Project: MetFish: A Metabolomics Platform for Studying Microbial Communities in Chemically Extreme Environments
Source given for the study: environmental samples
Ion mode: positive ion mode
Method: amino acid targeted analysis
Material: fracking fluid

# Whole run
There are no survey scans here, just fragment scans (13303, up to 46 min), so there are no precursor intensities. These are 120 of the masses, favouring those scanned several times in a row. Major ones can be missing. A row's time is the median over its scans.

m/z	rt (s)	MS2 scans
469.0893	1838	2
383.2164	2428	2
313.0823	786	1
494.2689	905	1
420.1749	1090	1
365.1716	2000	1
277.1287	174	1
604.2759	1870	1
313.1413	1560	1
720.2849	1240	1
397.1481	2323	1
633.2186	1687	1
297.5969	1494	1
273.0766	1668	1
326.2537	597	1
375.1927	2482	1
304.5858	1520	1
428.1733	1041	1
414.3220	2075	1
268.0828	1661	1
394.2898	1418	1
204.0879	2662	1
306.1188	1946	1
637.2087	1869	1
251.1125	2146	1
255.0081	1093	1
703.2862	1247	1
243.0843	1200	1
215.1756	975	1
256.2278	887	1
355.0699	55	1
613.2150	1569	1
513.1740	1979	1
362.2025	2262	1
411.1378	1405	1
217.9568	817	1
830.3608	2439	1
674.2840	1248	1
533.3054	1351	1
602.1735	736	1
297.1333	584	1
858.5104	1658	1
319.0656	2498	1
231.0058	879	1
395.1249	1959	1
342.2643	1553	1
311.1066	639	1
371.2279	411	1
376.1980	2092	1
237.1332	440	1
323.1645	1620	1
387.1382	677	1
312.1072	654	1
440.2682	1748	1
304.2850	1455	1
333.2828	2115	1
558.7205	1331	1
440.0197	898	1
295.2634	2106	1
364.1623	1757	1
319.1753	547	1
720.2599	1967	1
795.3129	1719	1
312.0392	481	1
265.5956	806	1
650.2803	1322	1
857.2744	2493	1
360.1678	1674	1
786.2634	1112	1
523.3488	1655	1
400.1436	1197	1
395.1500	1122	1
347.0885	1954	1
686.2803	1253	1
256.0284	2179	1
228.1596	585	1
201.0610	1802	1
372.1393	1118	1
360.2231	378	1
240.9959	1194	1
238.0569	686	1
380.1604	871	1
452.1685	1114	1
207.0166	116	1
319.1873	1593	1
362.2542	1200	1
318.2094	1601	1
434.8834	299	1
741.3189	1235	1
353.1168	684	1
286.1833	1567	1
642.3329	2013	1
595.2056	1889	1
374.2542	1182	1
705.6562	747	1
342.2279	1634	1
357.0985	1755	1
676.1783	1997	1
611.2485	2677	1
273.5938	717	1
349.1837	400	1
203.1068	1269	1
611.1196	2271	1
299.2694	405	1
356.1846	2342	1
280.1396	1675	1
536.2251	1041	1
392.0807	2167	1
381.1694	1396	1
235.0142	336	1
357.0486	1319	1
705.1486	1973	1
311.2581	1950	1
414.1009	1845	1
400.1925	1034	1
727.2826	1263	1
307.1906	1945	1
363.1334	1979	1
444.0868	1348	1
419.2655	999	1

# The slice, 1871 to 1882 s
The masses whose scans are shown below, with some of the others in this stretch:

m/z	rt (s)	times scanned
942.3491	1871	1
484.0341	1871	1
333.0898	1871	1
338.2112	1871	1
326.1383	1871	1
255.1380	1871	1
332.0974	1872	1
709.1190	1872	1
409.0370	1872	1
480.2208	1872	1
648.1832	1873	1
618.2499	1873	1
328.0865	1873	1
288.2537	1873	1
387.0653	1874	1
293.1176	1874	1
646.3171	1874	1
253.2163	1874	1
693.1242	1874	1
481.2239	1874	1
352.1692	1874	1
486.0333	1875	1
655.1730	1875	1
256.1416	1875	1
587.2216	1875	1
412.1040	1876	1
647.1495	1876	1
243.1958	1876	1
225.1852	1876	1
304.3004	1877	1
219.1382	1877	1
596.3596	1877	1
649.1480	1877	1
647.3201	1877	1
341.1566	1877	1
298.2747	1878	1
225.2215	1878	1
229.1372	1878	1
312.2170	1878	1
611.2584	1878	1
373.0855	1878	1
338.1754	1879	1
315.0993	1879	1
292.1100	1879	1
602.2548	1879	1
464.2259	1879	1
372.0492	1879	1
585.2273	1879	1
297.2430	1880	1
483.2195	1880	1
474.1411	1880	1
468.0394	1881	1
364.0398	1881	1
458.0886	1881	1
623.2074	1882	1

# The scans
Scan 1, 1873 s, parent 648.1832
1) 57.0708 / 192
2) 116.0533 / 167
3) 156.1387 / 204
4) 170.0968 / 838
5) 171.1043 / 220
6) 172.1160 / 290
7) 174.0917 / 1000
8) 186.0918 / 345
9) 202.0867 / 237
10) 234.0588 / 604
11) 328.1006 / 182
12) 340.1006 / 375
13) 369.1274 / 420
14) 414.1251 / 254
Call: [M+H]+ of C33H33N3O7S2; a weak lead is N,o-didansyl-tyrosine, CN(C)c1cccc2c(S(=O)(=O)NC(Cc3ccc(OS(=O)(=O)c4cccc5c(N(C)C)cccc45)cc3)C(=O)O)cccc12 or something close to it. Likely class: Carboxylic acids and derivatives.
Structure candidates for C33H33N3O7S2 [M+H]+, most likely first:
  N,o-didansyl-tyrosine, CN(C)c1cccc2c(S(=O)(=O)NC(Cc3ccc(OS(=O)(=O)c4cccc5c(N(C)C)cccc45)cc3)C(=O)O)cccc12, p=0.41
  CN(C)c1cccc2c(S(=O)(=O)N(C(Cc3ccc(O)cc3)C(=O)O)S(=O)(=O)c3cccc4c(N(C)C)cccc34)cccc12, p=0.13
  something else, p=0.46
Peak assignments:
  369.1274 C20H21N2O3S+
  234.0588 C12H12NO2S+
  202.0867 C12H12NO2+
  186.0918 C12H12NO+
  172.1160 C9H18NS+
  156.1387 C9H18NO+
  116.0533 C5H10NS+
  57.0708 C4H9+

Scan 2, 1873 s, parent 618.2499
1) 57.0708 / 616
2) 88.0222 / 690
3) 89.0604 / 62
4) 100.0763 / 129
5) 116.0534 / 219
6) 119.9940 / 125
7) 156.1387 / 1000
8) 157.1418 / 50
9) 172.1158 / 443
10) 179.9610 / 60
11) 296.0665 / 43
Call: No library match. No confident formula. Fragments with one fitting formula: 100.0763 C5H10NO+, 89.0604 C4H9O2+, 57.0708 C4H9+.

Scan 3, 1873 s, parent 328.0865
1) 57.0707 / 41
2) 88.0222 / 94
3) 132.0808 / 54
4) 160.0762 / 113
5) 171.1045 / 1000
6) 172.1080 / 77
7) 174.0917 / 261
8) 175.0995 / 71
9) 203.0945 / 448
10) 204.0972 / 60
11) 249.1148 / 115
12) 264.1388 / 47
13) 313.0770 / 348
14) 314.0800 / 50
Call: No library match. Candidate ion formulas, none certain: C14H18NO6S+ 0.09. Fragments with one fitting formula: 132.0808 C9H10N+.

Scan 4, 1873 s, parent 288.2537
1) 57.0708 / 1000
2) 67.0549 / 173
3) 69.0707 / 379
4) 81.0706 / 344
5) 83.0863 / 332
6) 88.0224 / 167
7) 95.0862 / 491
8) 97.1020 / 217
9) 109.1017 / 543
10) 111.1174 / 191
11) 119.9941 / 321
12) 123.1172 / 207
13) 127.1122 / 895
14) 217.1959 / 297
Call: The ion is C16H34NO3+.
Peak assignments:
  217.1959 C16H25+
  127.1122 C8H15O+
  123.1172 C9H15+
  111.1174 C8H15+
  109.1017 C8H13+
  97.1020 C7H13+
  95.0862 C7H11+
  83.0863 C6H11+
  81.0706 C6H9+
  69.0707 C5H9+
  67.0549 C5H7+
  57.0708 C4H9+

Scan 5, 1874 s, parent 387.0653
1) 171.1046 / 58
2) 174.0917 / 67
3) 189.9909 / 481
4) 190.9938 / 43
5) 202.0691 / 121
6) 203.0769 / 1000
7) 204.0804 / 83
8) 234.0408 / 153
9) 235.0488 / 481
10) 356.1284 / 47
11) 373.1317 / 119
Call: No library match. Candidate ion formulas, none certain: C18H15N2O6S+ 0.48.

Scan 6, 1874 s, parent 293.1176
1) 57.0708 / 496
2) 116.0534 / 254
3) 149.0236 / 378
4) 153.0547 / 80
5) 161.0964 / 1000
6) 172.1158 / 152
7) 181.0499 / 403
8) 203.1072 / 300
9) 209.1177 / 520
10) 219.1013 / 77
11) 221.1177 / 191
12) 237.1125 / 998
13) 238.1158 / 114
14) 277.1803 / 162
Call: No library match. No confident formula. Fragments with one fitting formula: 57.0708 C4H9+.

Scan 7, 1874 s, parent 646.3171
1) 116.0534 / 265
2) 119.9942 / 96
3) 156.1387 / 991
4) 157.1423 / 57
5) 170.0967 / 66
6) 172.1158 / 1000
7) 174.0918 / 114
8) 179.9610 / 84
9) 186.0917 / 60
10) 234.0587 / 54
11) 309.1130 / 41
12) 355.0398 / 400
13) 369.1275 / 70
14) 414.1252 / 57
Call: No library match. Candidate ion formulas, none certain: C33H48N3O8S+ 0.10.

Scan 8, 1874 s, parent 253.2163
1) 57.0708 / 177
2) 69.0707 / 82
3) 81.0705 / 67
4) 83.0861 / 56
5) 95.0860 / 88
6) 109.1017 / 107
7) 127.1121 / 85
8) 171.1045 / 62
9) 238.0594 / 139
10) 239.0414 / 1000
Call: The ion is C16H29O2+. Much of the strong signal is not assigned to this ion.

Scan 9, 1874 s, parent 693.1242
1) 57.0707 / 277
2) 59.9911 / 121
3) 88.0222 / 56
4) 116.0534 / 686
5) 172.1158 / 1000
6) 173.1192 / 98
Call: Formula C22H25FN8O15S ([M+H]+), rings plus double bonds: 14. No structure assigned.
Peak assignments:
  172.1158 C9H18NS+
  116.0534 C5H10NS+
  88.0222 C3H6NS+
  59.9911 CH2NS+
  57.0707 C4H9+

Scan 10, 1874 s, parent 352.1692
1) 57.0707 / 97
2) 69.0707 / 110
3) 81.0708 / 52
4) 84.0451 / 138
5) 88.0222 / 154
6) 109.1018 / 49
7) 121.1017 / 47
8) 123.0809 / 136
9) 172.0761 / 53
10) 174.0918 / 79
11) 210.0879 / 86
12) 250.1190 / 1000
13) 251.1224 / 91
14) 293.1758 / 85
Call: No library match. Candidate ion formulas, none certain: C17H26N3O3S+ 0.62. If right, neutral C17H25N3O3S, [M+H]+. Assuming C17H26N3O3S+: assigned product ions: 250.1190 C12H16N3O3+, 210.0879 C9H12N3O3+, 172.0761 C11H10NO+, 123.0809 C8H11O+, 121.1017 C9H13+, 109.1018 C8H13+, 88.0222 C3H6NS+, 84.0451 C4H6NO+, 81.0708 C6H9+, 69.0707 C5H9+, 57.0707 C4H9+.

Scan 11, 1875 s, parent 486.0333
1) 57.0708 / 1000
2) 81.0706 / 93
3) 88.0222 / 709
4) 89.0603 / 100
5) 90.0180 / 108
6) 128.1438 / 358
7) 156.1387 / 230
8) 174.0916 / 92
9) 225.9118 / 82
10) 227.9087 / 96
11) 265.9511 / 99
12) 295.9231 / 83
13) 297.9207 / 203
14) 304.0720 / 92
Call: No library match. No confident formula. Fragments with one fitting formula: 128.1438 C8H18N+, 89.0603 C4H9O2+, 81.0706 C6H9+, 57.0708 C4H9+.

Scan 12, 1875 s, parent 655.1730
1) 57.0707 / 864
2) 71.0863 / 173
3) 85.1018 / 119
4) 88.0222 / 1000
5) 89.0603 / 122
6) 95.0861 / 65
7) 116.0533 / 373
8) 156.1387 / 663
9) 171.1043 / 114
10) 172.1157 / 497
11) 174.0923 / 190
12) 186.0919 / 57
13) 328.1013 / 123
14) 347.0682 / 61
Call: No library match. Candidate ion formulas, none certain: C33H32N2NaO9S+ 0.11. Fragments with one fitting formula: 95.0861 C7H11+, 89.0603 C4H9O2+, 85.1018 C6H13+, 71.0863 C5H11+, 57.0707 C4H9+.

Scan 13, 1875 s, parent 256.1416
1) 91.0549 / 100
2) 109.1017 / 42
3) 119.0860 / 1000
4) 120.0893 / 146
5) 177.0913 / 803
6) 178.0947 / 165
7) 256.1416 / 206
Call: Ion C17H19O2+, likely [M+H]+ of C17H18O2; structure open. What was isolated is the M+1 isotope of that ion.

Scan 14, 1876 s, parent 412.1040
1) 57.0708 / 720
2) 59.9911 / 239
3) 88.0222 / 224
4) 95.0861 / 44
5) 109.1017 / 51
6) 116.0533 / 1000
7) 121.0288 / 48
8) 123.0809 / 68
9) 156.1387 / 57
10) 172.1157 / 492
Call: Tentative composition C22H22NO3S2+. Another ion of the same compound would help confirm this.
Peak assignments:
  123.0809 C8H11O+
  121.0288 C7H5O2+
  116.0533 C5H10NS+
  109.1017 C8H13+
  95.0861 C7H11+
  88.0222 C3H6NS+
  59.9911 CH2NS+
  57.0708 C4H9+

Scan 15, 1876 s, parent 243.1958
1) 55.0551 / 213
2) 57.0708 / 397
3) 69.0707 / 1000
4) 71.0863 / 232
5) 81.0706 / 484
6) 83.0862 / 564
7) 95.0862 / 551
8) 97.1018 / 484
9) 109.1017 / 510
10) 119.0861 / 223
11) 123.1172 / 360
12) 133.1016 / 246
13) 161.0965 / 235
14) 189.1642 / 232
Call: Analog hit: 9,10-Dihydroxystearic acid | CCCCCCCCC(O)C(O)CCCCCCCC(=O)O | [M+H-H2O]+ | delta -56.0626 | -C4H8. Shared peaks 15, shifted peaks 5. That gives C14H27O3+. Treat the relationship as a lead only.
Peak assignments:
  189.1642 C14H21+ loss of 3 H2O
  133.1016 C10H13+
  123.1172 C9H15+
  109.1017 C8H13+
  97.1018 C7H13+
  95.0862 C7H11+
  83.0862 C6H11+
  81.0706 C6H9+
  71.0863 C5H11+
  69.0707 C5H9+
  57.0708 C4H9+
  55.0551 C4H7+

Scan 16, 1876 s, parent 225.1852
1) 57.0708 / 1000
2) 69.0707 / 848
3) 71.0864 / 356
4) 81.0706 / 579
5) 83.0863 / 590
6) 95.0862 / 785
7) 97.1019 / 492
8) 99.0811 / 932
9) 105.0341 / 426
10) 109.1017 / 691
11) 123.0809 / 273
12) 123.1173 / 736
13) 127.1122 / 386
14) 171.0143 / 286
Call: The ion is C14H25O2+.
Peak assignments:
  127.1122 C8H15O+ loss of C6H10O
  123.1173 C9H15+
  123.0809 C8H11O+
  109.1017 C8H13+
  99.0811 C6H11O+
  97.1019 C7H13+
  95.0862 C7H11+
  83.0863 C6H11+
  81.0706 C6H9+
  71.0864 C5H11+
  69.0707 C5H9+
  57.0708 C4H9+

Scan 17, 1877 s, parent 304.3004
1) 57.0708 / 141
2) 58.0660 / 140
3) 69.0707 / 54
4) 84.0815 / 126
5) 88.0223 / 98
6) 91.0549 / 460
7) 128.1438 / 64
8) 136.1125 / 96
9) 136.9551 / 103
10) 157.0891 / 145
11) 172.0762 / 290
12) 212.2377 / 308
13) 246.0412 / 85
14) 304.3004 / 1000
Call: [M]+ of C21H38N; probably Benzododecinium, CCCCCCCCCCCC[N+](C)(C)Cc1ccccc1 or a near isomer.
Peak assignments:
  304.3004 precursor
  212.2377 C14H30N+ loss of C7H8
  136.1125 C9H14N+
  128.1438 C8H18N+
  91.0549 C7H7+
  84.0815 C5H10N+
  69.0707 C5H9+
  58.0660 C3H8N+
  57.0708 C4H9+

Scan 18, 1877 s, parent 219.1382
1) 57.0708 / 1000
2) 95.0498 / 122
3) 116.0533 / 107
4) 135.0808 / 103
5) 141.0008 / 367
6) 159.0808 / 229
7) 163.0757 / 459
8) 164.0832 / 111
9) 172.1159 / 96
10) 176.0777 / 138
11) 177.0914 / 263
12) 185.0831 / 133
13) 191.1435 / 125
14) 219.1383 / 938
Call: The ion is C14H19O2+.
Peak assignments:
  219.1383 precursor
  191.1435 C13H19O+ loss of CO
  177.0914 C11H13O2+ loss of C3H6
  164.0832 C10H12O2+•
  163.0757 C10H11O2+ loss of C4H8
  159.0808 C11H11O+ loss of C3H8O
  135.0808 C9H11O+ loss of C5H8O
  95.0498 C6H7O+
  57.0708 C4H9+

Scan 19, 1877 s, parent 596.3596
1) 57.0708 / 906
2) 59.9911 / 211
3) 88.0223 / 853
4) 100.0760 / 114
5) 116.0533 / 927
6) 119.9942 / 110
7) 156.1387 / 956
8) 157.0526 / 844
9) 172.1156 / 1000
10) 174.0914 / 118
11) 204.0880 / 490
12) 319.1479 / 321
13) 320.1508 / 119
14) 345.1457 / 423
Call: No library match. No confident formula. Fragments with one fitting formula: 100.0760 C5H10NO+, 57.0708 C4H9+.

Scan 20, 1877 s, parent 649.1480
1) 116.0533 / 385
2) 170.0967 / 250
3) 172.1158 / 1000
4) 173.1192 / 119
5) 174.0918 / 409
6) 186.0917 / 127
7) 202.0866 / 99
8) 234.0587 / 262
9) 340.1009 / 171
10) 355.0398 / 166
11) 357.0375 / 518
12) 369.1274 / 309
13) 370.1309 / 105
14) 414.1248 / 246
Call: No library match. No confident formula.

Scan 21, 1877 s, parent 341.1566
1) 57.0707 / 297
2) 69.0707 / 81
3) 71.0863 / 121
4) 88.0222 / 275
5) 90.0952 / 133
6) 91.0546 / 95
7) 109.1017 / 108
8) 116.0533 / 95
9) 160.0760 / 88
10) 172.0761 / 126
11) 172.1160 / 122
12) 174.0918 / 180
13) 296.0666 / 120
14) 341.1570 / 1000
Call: Tentative composition C15H26NaO7+. The call may need more than this one scan.

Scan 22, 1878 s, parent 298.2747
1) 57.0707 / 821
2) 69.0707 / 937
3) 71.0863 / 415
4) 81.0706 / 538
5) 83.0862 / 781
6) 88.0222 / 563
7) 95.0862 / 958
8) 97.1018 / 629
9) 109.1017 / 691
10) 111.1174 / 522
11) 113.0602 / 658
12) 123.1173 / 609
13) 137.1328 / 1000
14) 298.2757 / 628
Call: The ion is C18H36NO2+.
Peak assignments:
  298.2757 precursor
  137.1328 C10H17+
  123.1173 C9H15+
  113.0602 C6H9O2+
  111.1174 C8H15+
  109.1017 C8H13+
  97.1018 C7H13+
  95.0862 C7H11+
  83.0862 C6H11+
  81.0706 C6H9+
  71.0863 C5H11+
  69.0707 C5H9+
  57.0707 C4H9+

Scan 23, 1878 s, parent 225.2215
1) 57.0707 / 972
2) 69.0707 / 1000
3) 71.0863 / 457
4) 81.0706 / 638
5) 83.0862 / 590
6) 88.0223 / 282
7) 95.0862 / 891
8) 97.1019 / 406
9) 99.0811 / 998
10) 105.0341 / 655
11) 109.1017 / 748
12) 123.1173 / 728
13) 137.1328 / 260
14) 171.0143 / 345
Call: The ion is C15H29O+.
Peak assignments:
  137.1328 C10H17+ loss of C5H12O
  123.1173 C9H15+
  109.1017 C8H13+
  99.0811 C6H11O+
  97.1019 C7H13+
  95.0862 C7H11+
  83.0862 C6H11+
  81.0706 C6H9+
  71.0863 C5H11+
  69.0707 C5H9+
  57.0707 C4H9+

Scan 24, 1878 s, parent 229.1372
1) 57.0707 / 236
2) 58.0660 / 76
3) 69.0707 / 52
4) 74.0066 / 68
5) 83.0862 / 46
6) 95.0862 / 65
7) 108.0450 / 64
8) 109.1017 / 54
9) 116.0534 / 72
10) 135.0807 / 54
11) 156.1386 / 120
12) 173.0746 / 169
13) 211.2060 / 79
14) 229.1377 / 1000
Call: Ion C11H21N2OS+, likely [M+H]+ of C11H20N2OS; structure open.
Peak assignments:
  229.1377 precursor
  173.0746 C7H13N2OS+ loss of C4H8
  156.1386 C9H18NO+ loss of C2H3NS
  135.0807 C9H11O+
  116.0534 C5H10NS+
  109.1017 C8H13+
  108.0450 C6H6NO+
  95.0862 C7H11+
  83.0862 C6H11+
  74.0066 C2H4NS+
  69.0707 C5H9+
  58.0660 C3H8N+
  57.0707 C4H9+

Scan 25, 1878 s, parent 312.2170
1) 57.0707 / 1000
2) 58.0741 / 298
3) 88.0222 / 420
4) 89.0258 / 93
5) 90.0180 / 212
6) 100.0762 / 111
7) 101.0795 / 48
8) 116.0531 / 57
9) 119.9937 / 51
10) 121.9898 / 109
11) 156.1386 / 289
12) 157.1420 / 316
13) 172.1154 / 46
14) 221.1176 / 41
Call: The ion is C17H30NO4+.
Peak assignments:
  156.1386 C9H18NO+
  100.0762 C5H10NO+
  57.0707 C4H9+

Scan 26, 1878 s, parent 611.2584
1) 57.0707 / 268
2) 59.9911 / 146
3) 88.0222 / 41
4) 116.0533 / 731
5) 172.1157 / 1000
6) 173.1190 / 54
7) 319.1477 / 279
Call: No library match. No confident formula. Fragments with one fitting formula: 57.0707 C4H9+.

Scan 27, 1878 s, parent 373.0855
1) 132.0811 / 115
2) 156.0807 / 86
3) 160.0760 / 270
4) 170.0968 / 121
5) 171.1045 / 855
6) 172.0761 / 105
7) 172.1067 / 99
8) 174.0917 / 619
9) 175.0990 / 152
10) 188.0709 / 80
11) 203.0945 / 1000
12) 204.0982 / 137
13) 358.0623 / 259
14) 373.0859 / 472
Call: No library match. Candidate ion formulas, none certain: C18H17N2O5S+ 0.67. If right, neutral C18H16N2O5S, [M+H]+. Assuming C18H17N2O5S+: assigned product ions: 188.0709 C11H10NO2+, 172.0761 C11H10NO+, 160.0760 C10H10NO+, 156.0807 C11H10N+, 132.0811 C9H10N+.

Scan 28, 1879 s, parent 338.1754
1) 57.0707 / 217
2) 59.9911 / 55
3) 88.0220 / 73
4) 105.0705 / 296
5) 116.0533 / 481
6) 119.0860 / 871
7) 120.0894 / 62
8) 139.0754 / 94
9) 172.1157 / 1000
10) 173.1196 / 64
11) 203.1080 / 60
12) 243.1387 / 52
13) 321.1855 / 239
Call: Tentative composition C21H24NO3+. Much of the strong signal is not assigned to this ion.

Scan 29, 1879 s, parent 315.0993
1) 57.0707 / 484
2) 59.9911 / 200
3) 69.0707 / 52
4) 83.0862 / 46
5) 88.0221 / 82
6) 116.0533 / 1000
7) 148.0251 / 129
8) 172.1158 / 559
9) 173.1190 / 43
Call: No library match. No confident formula. Fragments with one fitting formula: 69.0707 C5H9+, 57.0707 C4H9+.

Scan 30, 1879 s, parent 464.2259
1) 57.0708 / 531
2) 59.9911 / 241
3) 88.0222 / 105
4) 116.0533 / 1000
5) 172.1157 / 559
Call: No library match. Candidate ion formulas, none certain: C28H34NO3S+ 0.76. If right, neutral C28H33NO3S, [M+H]+. Assuming C28H34NO3S+: assigned product ions: 172.1157 C9H18NS+, 116.0533 C5H10NS+, 88.0222 C3H6NS+, 59.9911 CH2NS+, 57.0708 C4H9+.

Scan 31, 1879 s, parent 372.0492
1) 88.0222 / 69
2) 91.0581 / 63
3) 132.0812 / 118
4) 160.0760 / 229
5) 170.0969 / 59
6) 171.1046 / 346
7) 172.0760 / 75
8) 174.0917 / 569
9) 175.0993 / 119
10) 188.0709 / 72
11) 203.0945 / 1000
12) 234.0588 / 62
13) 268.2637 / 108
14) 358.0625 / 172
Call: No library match. No confident formula. Fragments with one fitting formula: 132.0812 C9H10N+.

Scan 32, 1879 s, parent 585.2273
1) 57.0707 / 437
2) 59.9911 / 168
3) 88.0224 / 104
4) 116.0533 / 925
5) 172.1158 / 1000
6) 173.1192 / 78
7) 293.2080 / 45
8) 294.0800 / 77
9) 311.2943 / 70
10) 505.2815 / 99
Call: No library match. Candidate ion formulas, none certain: C30H37N2O8S+ 0.10. Fragments with one fitting formula: 57.0707 C4H9+.

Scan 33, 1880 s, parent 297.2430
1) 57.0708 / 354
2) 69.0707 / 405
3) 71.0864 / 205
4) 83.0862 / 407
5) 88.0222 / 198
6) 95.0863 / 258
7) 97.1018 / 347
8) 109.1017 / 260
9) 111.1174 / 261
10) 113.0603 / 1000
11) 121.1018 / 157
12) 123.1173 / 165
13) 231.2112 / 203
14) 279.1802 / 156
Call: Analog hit: FA 18:1 | [M+H-H2O]+ | delta +31.9898 | +O2. (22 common, 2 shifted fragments) That gives C18H33O3+. Treat the relationship as a lead only.
Peak assignments:
  123.1173 C9H15+
  121.1018 C9H13+
  113.0603 C6H9O2+
  111.1174 C8H15+
  109.1017 C8H13+
  97.1018 C7H13+
  95.0863 C7H11+
  83.0862 C6H11+
  71.0864 C5H11+
  69.0707 C5H9+
  57.0708 C4H9+

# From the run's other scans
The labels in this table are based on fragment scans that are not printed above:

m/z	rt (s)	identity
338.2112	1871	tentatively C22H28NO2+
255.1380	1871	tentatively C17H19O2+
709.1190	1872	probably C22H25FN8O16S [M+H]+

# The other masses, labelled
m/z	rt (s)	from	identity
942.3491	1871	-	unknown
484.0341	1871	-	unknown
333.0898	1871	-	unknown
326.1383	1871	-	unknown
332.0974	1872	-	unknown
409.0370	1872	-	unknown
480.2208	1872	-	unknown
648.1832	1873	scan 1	tentatively N,o-didansyl-tyrosine or an isomer, C33H33N3O7S2 [M+H]+
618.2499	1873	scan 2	unknown
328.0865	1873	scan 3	unknown
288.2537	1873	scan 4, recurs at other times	C16H34NO3+ (perhaps background, or a peak's tail)
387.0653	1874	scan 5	unknown
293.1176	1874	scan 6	unknown
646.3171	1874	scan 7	unknown
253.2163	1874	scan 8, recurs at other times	probably C16H29O2+ (the spectrum may be mixed) (perhaps background, or a peak's tail)
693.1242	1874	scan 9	probably C22H25FN8O15S [M+H]+
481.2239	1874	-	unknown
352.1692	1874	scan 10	unknown
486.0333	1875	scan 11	unknown
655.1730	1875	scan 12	unknown
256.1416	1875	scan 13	perhaps an isotope peak of C17H19O2+
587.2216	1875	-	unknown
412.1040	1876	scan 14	tentatively C22H22NO3S2+
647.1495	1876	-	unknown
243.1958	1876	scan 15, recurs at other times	C14H27O3+ (perhaps background, or a peak's tail)
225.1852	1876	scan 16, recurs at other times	C14H25O2+ (perhaps background, or a peak's tail)
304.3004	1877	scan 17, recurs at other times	likely Benzododecinium or an isomer, C21H38N [M]+, usually a lab contaminant (perhaps background, or a peak's tail)
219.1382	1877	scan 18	C14H19O2+
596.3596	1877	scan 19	unknown
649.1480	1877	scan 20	unknown
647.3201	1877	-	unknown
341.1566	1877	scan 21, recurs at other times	tentatively C15H26NaO7+ (perhaps background, or a peak's tail)
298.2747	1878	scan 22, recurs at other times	C18H36NO2+ (perhaps background, or a peak's tail)
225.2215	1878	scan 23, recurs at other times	C15H29O+ (perhaps background, or a peak's tail)
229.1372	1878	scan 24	probably C11H20N2OS [M+H]+
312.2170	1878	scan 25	C17H30NO4+
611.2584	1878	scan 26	unknown
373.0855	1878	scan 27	unknown
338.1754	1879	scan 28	tentatively C21H24NO3+ (the spectrum may be mixed)
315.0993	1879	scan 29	unknown
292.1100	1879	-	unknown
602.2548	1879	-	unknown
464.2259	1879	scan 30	unknown
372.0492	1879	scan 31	unknown
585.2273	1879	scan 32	unknown
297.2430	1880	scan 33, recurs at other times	C18H33O3+ (perhaps background, or a peak's tail)
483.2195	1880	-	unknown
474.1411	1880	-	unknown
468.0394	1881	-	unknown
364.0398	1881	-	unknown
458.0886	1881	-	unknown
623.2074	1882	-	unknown